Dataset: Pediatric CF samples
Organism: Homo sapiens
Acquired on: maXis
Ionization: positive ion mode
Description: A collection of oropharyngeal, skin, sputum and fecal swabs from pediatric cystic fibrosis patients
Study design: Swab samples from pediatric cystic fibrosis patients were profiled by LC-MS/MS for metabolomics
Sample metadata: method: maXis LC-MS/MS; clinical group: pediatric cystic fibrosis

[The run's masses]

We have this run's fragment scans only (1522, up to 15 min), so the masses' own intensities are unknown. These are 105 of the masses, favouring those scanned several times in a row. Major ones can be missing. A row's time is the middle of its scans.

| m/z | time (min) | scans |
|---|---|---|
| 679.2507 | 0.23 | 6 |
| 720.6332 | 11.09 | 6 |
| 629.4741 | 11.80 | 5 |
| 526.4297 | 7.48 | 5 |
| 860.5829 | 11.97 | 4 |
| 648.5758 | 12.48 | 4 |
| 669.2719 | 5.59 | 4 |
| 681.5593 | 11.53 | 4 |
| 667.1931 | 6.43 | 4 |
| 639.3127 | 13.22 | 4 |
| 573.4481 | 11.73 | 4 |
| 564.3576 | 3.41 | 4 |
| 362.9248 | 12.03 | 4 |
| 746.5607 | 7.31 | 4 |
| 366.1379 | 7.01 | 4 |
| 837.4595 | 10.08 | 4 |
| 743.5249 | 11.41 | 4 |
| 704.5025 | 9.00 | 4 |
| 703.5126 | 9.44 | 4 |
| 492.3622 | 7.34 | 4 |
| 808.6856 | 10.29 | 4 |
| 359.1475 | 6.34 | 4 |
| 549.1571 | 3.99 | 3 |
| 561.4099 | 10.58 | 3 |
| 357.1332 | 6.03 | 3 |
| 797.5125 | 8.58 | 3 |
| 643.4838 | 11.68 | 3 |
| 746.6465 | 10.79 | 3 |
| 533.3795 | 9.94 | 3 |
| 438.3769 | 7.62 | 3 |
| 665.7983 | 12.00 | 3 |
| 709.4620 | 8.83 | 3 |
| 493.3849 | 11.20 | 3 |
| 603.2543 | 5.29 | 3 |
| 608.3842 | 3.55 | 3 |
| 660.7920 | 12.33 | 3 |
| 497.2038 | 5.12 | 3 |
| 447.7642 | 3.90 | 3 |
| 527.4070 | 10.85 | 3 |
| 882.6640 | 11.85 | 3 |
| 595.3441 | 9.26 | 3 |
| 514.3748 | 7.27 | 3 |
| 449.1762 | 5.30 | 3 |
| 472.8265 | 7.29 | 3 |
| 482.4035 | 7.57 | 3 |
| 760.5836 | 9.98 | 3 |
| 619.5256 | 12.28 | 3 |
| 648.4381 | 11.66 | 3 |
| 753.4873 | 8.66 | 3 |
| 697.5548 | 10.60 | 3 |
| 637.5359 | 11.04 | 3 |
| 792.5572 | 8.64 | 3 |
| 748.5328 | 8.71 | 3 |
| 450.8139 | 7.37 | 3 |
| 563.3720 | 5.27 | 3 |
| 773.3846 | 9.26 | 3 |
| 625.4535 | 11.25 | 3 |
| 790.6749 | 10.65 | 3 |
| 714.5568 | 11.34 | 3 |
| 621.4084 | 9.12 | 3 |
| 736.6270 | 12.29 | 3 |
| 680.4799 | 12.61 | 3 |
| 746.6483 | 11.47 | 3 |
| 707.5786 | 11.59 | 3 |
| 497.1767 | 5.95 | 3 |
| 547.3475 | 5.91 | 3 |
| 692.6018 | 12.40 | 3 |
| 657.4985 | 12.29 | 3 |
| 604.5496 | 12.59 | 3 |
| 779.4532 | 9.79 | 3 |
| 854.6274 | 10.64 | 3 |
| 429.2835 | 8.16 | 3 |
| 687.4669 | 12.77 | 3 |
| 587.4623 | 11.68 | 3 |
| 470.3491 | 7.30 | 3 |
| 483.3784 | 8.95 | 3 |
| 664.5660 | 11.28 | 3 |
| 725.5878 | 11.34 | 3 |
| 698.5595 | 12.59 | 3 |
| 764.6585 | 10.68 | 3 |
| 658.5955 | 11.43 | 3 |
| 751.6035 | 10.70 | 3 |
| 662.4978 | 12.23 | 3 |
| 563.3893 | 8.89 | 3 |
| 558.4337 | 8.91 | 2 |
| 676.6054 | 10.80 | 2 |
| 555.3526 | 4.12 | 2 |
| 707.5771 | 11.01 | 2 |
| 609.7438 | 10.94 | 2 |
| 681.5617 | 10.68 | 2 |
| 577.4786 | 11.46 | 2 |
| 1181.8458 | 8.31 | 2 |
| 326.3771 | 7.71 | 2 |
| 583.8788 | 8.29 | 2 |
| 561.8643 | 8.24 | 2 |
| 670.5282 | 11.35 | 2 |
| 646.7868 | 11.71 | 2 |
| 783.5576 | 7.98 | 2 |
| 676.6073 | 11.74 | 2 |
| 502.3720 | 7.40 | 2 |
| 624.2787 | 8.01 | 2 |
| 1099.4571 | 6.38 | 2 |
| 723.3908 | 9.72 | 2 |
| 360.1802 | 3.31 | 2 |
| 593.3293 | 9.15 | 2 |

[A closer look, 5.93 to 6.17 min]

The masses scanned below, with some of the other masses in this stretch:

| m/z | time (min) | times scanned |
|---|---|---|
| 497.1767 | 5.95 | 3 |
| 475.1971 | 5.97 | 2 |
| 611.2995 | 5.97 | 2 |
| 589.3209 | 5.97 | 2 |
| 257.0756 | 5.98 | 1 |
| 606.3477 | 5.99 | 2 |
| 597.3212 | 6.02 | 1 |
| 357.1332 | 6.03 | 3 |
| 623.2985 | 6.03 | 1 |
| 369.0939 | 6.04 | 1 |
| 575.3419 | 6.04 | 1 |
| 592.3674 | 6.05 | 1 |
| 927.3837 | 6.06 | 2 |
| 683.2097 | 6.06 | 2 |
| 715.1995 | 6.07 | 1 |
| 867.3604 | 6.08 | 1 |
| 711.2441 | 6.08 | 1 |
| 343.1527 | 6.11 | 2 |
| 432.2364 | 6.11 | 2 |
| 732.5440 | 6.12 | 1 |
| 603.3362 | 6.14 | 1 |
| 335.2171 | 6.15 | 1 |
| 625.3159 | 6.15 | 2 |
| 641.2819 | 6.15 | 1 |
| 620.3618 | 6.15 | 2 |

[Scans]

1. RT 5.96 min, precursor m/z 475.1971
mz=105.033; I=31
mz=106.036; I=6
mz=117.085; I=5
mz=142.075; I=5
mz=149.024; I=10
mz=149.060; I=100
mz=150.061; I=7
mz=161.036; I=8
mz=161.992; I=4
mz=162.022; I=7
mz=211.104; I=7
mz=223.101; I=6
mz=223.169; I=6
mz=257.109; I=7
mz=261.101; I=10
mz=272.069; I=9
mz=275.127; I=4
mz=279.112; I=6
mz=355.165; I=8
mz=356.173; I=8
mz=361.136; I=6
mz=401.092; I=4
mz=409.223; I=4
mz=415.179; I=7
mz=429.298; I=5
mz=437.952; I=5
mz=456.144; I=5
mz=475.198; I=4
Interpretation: Ion formula probably C26H27N4O5+. This scan alone may not settle the call.
Peak formulas, by exact mass: 475.198 = C26H27N4O5+ (precursor); 355.165 = C20H23N2O4+ (C6H4N2O lost); 279.112 = C17H15N2O2+ (C9H12N2O3 lost); 272.069 = C18H10NO2+; 261.101 = C17H13N2O+; 149.060 = C9H9O2+; 149.024 = C8H5O3+; 105.033 = C7H5O+

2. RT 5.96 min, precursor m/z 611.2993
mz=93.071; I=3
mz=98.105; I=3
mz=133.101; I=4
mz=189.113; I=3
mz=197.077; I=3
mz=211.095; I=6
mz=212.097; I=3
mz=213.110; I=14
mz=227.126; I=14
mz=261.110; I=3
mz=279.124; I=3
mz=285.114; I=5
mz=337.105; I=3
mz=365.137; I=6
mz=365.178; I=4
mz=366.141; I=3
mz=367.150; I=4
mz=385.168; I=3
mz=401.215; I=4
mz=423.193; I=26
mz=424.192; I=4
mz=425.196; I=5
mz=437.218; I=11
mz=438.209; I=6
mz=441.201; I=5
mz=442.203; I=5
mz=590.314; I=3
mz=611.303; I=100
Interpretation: Ion formula probably C29H48NaO12+. This scan alone may not settle the call.

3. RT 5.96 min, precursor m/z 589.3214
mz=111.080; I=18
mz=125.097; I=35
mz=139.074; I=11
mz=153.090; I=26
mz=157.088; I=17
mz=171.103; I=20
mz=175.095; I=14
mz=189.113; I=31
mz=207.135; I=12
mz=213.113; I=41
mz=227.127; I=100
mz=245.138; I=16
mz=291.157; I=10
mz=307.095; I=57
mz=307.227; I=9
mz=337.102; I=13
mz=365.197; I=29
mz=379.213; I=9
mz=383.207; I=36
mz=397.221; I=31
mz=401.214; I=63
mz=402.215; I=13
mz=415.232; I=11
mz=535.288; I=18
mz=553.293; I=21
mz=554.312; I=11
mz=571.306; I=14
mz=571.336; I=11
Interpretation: Ion formula probably C29H49O12+.
Peak formulas, by exact mass: 535.288 = C29H43O9+ (3 H2O lost); 415.232 = C21H35O8+ (C8H14O4 lost); 401.214 = C20H33O8+ (C9H16O4 lost); 397.221 = C21H33O7+ (C8H16O5 lost); 383.207 = C20H31O7+; 307.227 = C19H31O3+; 307.095 = C19H15O4+; 291.157 = C17H23O4+; 245.138 = C12H21O5+; 227.127 = C12H19O4+; 153.090 = C9H13O2+; 139.074 = C8H11O2+; 111.080 = C7H11O+

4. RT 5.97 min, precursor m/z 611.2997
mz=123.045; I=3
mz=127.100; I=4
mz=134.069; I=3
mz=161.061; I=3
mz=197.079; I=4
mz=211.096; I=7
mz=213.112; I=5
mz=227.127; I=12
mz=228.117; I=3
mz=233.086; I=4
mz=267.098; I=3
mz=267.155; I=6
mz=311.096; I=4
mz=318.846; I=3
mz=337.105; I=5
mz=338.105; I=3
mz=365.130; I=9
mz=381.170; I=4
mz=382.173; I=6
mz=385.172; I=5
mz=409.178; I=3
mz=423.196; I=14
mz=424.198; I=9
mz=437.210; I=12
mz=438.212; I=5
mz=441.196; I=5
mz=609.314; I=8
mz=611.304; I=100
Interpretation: The ion is C29H48NaO12+. This scan alone may not settle the call.

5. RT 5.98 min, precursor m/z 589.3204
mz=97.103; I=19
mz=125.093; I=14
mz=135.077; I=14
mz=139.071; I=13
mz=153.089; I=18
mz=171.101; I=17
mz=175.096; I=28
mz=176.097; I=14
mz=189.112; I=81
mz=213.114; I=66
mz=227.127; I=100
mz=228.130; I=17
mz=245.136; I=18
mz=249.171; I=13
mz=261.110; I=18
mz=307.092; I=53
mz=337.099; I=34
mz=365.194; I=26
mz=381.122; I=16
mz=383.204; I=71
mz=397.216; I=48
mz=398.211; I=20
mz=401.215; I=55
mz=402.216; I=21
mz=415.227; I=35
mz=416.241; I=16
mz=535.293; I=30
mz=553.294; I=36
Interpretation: Ion formula probably C29H49O12+. This scan alone may not settle the call.

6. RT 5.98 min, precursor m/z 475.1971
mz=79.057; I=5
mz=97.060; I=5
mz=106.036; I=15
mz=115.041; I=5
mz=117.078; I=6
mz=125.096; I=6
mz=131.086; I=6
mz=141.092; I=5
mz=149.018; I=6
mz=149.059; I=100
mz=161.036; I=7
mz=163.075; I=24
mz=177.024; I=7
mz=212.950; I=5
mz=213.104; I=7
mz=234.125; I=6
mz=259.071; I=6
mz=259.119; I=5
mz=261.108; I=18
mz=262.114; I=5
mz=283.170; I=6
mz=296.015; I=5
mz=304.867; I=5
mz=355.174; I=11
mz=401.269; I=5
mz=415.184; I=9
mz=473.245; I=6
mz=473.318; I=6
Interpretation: Ion formula probably C26H27N4O5+. This scan alone may not settle the call.
Peak formulas, by exact mass: 355.174 = C19H23N4O3+ (C7H4O2 lost); 259.119 = C13H15N4O2+; 259.071 = C13H11N2O4+; 163.075 = C10H11O2+; 149.059 = C9H9O2+; 149.018 = C3H5N2O5+; 141.092 = C8H13O2+; 131.086 = C10H11+; 125.096 = C8H13O+

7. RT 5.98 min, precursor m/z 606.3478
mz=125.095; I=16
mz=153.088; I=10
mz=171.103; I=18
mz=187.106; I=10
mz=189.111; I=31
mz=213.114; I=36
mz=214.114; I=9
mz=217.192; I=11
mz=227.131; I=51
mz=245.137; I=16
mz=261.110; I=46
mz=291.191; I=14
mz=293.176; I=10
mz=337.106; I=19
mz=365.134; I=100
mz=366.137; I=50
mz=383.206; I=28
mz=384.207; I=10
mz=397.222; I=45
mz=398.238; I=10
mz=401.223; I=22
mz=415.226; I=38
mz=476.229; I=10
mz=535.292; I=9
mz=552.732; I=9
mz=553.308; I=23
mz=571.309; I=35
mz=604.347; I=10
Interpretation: The ion is C29H52NO12+. Likely class: Glycerolipids. This scan alone may not settle the call.
Peak formulas, by exact mass: 571.309 = C29H47O11+ (H2O + NH3 lost); 398.238 = C17H36NO9+; 397.222 = C21H33O7+; 383.206 = C20H31O7+; 366.137 = C14H24NO10+; 293.176 = C20H23NO+•; 261.110 = C15H17O4+; 245.137 = C12H21O5+; 227.131 = C15H17NO+•; 213.114 = C14H15NO+•; 189.111 = C9H17O4+; 171.103 = C12H13N+•

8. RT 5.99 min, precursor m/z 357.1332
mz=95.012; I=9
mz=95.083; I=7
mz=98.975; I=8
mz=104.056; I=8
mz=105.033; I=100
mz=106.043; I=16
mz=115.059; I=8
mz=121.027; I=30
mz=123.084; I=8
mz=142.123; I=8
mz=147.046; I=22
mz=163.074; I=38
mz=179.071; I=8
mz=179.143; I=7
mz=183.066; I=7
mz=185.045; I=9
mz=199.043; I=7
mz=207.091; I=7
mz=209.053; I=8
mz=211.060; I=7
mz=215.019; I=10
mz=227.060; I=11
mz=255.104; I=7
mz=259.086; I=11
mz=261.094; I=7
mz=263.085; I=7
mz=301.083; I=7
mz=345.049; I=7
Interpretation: Ion formula probably C21H17N4O2+.
Peak formulas, by exact mass: 259.086 = C17H11N2O+ (C4H6N2O lost); 211.060 = C11H7N4O+ (C10H10O lost); 207.091 = C14H11N2+ (C7H6N2O2 lost); 185.045 = C9H5N4O+ (C12H12O lost); 183.066 = C10H7N4+ (C11H10O2 lost); 163.074 = C8H9N3O+•; 121.027 = C5H3N3O+•; 105.033 = C7H5O+; 95.012 = C5H3O2+

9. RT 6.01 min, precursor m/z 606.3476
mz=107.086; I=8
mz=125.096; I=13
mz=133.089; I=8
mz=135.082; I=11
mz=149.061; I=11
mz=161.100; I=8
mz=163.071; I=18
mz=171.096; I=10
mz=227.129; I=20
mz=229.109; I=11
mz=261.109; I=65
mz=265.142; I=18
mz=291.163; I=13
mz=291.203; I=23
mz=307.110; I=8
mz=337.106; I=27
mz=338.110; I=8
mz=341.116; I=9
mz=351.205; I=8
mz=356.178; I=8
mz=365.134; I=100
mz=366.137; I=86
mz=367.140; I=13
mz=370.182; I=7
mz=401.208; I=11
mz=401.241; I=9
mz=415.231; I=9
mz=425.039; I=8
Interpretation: The ion is C29H52NO12+. This scan alone may not settle the call.

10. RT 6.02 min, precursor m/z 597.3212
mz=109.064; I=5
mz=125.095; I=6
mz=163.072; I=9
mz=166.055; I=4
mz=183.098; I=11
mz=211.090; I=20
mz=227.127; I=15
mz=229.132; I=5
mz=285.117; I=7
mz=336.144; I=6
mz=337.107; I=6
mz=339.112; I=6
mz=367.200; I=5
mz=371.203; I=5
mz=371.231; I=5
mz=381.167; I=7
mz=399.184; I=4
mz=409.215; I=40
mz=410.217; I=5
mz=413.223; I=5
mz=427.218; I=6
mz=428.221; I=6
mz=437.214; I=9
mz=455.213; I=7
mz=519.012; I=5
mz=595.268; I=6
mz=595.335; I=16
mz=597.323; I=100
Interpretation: The ion is C29H50NaO11+. This scan alone may not settle the call.

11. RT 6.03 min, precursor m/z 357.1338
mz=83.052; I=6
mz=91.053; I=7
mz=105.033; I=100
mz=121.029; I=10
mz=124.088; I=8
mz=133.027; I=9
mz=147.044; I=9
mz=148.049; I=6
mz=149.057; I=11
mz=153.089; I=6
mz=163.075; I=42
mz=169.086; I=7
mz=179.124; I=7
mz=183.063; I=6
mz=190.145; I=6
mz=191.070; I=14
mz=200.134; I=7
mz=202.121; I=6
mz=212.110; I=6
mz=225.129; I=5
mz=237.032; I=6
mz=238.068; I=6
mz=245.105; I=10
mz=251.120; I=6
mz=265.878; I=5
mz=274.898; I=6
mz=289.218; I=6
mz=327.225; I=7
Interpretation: Ion C20H21O6+, likely [M+H]+ of C20H20O6; structure open. This scan alone may not settle the call.
Peak formulas, by exact mass: 191.070 = C11H11O3+ (C9H10O3 lost); 169.086 = C9H13O3+ (C11H8O3 lost); 163.075 = C10H11O2+ (C10H10O4 lost); 147.044 = C9H7O2+; 105.033 = C7H5O+; 91.053 = C7H7+

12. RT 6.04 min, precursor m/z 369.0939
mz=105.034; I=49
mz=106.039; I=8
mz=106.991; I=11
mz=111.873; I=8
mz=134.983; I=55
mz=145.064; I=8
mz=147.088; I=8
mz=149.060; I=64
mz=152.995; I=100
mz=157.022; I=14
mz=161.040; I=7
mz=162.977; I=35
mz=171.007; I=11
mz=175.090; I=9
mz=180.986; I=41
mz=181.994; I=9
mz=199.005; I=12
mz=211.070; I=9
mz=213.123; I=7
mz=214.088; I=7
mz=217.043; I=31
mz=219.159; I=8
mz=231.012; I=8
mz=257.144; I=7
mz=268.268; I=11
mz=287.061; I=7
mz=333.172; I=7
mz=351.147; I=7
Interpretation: Ion formula probably C18H18NaO7+. This scan alone may not settle the call.

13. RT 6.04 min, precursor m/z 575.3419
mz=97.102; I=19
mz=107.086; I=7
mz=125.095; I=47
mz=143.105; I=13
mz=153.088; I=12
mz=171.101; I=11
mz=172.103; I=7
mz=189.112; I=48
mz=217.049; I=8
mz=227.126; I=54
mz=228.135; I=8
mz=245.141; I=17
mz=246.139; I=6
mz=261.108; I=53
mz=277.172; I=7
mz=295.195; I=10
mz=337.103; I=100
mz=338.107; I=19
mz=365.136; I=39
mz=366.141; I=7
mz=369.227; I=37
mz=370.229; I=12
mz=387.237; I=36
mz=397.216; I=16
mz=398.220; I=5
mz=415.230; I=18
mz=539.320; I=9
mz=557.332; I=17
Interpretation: Ion formula probably C29H51O11+.

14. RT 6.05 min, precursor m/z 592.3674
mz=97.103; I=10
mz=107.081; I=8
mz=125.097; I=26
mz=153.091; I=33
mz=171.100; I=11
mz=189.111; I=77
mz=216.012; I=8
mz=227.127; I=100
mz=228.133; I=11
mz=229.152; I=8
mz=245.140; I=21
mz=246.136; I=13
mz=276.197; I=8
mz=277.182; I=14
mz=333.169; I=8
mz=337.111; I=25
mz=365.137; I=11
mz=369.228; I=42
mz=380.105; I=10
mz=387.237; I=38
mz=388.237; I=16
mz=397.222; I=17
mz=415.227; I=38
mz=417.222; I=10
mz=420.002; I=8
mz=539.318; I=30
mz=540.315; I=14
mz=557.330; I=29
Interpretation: The ion is C29H54NO11+.
Peak formulas, by exact mass: 557.330 = C29H49O10+ (H2O + NH3 lost); 540.315 = C28H46NO9+; 539.318 = C29H47O9+ (2 H2O + NH3 lost); 387.237 = C20H35O7+; 369.228 = C20H33O6+; 337.111 = C13H21O10+; 277.182 = C20H23N+•; 245.140 = C15H19NO2+•; 227.127 = C12H19O4+; 189.111 = C9H17O4+; 153.091 = C9H13O2+

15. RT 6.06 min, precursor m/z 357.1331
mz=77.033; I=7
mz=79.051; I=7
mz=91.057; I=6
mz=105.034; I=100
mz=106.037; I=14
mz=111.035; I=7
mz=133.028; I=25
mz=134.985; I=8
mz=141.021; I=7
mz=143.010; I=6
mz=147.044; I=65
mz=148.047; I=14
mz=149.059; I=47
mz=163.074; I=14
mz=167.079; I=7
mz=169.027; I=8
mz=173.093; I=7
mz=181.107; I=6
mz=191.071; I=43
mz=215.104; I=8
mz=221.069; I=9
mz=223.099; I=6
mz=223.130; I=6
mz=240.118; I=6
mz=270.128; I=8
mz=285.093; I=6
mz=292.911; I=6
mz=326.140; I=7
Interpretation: Ion formula probably C20H21O6+.
Possible structures for C20H20O6 [M+H]+ (probability): 9% COc1ccc(C(=O)COC(=O)C=Cc2cc(OC)cc(OC)c2)cc1; 9% COC(=O)c1ccc(COC(=O)C=Cc2ccc(OC)cc2OC)cc1; 82% none of these
Peak formulas, by exact mass: 149.059 = C9H9O2+; 147.044 = C9H7O2+; 133.028 = C8H5O2+; 105.034 = C7H5O+

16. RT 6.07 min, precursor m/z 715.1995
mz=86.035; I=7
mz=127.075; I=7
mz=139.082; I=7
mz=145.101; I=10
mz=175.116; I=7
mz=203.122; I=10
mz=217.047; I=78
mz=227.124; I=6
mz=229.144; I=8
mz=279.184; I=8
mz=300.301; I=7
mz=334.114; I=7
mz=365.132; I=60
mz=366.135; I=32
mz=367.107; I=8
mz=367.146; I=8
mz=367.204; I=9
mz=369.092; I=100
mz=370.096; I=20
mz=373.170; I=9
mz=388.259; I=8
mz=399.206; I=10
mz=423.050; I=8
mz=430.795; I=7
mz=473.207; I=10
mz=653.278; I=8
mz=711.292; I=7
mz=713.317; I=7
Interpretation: Ion formula probably C36H36NaO14+. This scan alone may not settle the call.
Peak formulas, by exact mass: 473.207 = C31H30NaO3+; 369.092 = C18H18NaO7+; 365.132 = C29H17+; 227.124 = C10H20NaO4+; 217.047 = C10H10NaO4+; 145.101 = C11H13+; 127.075 = C7H11O2+

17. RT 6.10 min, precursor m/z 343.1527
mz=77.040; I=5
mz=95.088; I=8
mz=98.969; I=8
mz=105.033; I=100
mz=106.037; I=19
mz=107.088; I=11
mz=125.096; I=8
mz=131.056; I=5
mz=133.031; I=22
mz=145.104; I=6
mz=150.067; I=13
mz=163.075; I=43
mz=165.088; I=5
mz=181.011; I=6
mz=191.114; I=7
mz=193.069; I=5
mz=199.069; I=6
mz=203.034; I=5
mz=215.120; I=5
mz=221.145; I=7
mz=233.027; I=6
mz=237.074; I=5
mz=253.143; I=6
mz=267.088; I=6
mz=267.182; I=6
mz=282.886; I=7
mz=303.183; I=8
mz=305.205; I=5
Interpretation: Tentatively Di(propylene glycol) dibenzoate, CC(COCC(C)OC(=O)c1ccccc1)OC(=O)c1ccccc1 or a related isomer (C20H22O5, [M+H]+).
Possible structures for C20H22O5 [M+H]+ (probability): 43% Di(propylene glycol) dibenzoate, CC(COCC(C)OC(=O)c1ccccc1)OC(=O)c1ccccc1; 7% 2-(2-benzoyloxypropoxy)propyl benzoate, CC(COC(=O)c1ccccc1)OCC(C)OC(=O)c1ccccc1; 50% none of these
Peak formulas, by exact mass: 237.074 = C12H13O5+ (C8H10 lost); 203.034 = C11H7O4+ (C9H16O lost); 163.075 = C10H11O2+ (C10H12O3 lost); 150.067 = C9H10O2+•; 125.096 = C8H13O+; 105.033 = C7H5O+

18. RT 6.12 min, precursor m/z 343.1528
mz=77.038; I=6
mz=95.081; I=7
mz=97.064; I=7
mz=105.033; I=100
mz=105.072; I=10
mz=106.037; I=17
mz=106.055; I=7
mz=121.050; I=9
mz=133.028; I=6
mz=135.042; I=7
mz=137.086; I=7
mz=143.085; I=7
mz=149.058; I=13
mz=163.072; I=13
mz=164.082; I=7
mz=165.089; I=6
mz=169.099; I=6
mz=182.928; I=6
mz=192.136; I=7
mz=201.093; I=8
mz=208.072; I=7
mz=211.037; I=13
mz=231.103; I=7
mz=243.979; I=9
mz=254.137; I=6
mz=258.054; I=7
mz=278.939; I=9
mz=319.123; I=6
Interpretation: Tentatively Di(propylene glycol) dibenzoate, CC(COCC(C)OC(=O)c1ccccc1)OC(=O)c1ccccc1 or a related isomer (C20H22O5, [M+H]+).
Possible structures for C20H22O5 [M+H]+ (probability): 31% Di(propylene glycol) dibenzoate, CC(COCC(C)OC(=O)c1ccccc1)OC(=O)c1ccccc1; 10% 2-(2-benzoyloxypropoxy)propyl benzoate, CC(COC(=O)c1ccccc1)OCC(C)OC(=O)c1ccccc1; 59% none of these
Peak formulas, by exact mass: 143.085 = C11H11+; 133.028 = C8H5O2+; 105.033 = C7H5O+; 97.064 = C6H9O+; 77.038 = C6H5+

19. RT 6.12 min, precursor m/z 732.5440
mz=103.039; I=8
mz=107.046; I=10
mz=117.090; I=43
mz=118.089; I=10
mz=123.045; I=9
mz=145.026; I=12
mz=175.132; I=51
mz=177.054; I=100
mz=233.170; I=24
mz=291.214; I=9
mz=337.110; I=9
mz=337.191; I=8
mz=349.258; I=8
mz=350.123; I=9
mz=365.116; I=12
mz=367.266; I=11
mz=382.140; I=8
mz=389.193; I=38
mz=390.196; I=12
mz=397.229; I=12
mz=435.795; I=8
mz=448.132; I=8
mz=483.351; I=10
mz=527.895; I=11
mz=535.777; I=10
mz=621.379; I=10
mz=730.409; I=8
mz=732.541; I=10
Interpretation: Ion formula probably C36H78NO13+. This scan alone may not settle the call.

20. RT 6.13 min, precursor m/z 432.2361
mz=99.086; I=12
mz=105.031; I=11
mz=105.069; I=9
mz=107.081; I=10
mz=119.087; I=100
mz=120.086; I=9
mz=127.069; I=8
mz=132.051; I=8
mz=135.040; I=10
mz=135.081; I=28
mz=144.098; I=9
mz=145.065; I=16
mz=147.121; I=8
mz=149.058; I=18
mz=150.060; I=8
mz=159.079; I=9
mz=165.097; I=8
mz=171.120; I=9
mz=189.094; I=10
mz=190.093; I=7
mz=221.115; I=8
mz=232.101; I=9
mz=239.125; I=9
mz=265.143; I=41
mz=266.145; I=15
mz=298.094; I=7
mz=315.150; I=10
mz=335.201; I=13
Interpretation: Ion formula probably C24H34NO6+.

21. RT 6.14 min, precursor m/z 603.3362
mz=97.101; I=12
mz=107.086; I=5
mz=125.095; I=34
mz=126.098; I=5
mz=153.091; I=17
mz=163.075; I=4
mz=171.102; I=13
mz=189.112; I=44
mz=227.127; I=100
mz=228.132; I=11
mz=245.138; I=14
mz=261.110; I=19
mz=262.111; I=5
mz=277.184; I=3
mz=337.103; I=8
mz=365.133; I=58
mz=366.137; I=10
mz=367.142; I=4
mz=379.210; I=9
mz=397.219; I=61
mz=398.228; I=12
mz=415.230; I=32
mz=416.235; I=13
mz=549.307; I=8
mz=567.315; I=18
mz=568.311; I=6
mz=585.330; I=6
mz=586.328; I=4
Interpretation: Ion formula probably C30H51O12+.
Peak formulas, by exact mass: 567.315 = C30H47O10+ (2 H2O lost); 415.230 = C21H35O8+ (C9H16O4 lost); 398.228 = C21H34O7+•; 397.219 = C21H33O7+; 379.210 = C21H31O6+; 245.138 = C12H21O5+; 227.127 = C12H19O4+; 189.112 = C9H17O4+; 171.102 = C9H15O3+; 153.091 = C9H13O2+; 125.095 = C8H13O+; 97.101 = C7H13+

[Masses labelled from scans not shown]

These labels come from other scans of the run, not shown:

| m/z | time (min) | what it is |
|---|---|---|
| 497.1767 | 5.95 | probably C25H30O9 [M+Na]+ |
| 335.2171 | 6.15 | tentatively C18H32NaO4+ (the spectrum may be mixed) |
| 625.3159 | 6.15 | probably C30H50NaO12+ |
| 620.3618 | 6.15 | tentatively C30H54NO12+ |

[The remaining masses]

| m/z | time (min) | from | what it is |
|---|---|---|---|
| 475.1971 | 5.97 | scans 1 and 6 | tentatively C26H27N4O5+ |
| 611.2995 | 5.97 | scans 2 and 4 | tentatively C29H48NaO12+ |
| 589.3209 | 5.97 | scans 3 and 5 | tentatively C29H49O12+ |
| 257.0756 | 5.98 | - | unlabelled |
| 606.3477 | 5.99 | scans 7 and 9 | probably C29H52NO12+ |
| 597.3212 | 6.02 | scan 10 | probably C29H50NaO11+ |
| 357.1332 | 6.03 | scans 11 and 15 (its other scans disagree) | probably C20H20O6 [M+H]+ |
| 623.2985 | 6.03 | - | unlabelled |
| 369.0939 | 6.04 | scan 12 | tentatively C18H18NaO7+ |
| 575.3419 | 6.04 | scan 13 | tentatively C29H51O11+ |
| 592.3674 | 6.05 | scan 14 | C29H54NO11+ |
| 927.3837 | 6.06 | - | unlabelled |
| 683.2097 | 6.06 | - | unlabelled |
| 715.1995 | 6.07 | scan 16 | tentatively C36H36NaO14+ |
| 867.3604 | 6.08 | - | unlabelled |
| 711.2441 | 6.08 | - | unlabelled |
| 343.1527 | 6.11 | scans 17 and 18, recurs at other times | tentatively Di(propylene glycol) dibenzoate or an isomer, C20H22O5 [M+H]+, usually a lab contaminant (perhaps background, or a peak's tail) |
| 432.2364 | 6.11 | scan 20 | tentatively C24H34NO6+ |
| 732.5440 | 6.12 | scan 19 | tentatively C36H78NO13+ |
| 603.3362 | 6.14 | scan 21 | tentatively C30H51O12+ |
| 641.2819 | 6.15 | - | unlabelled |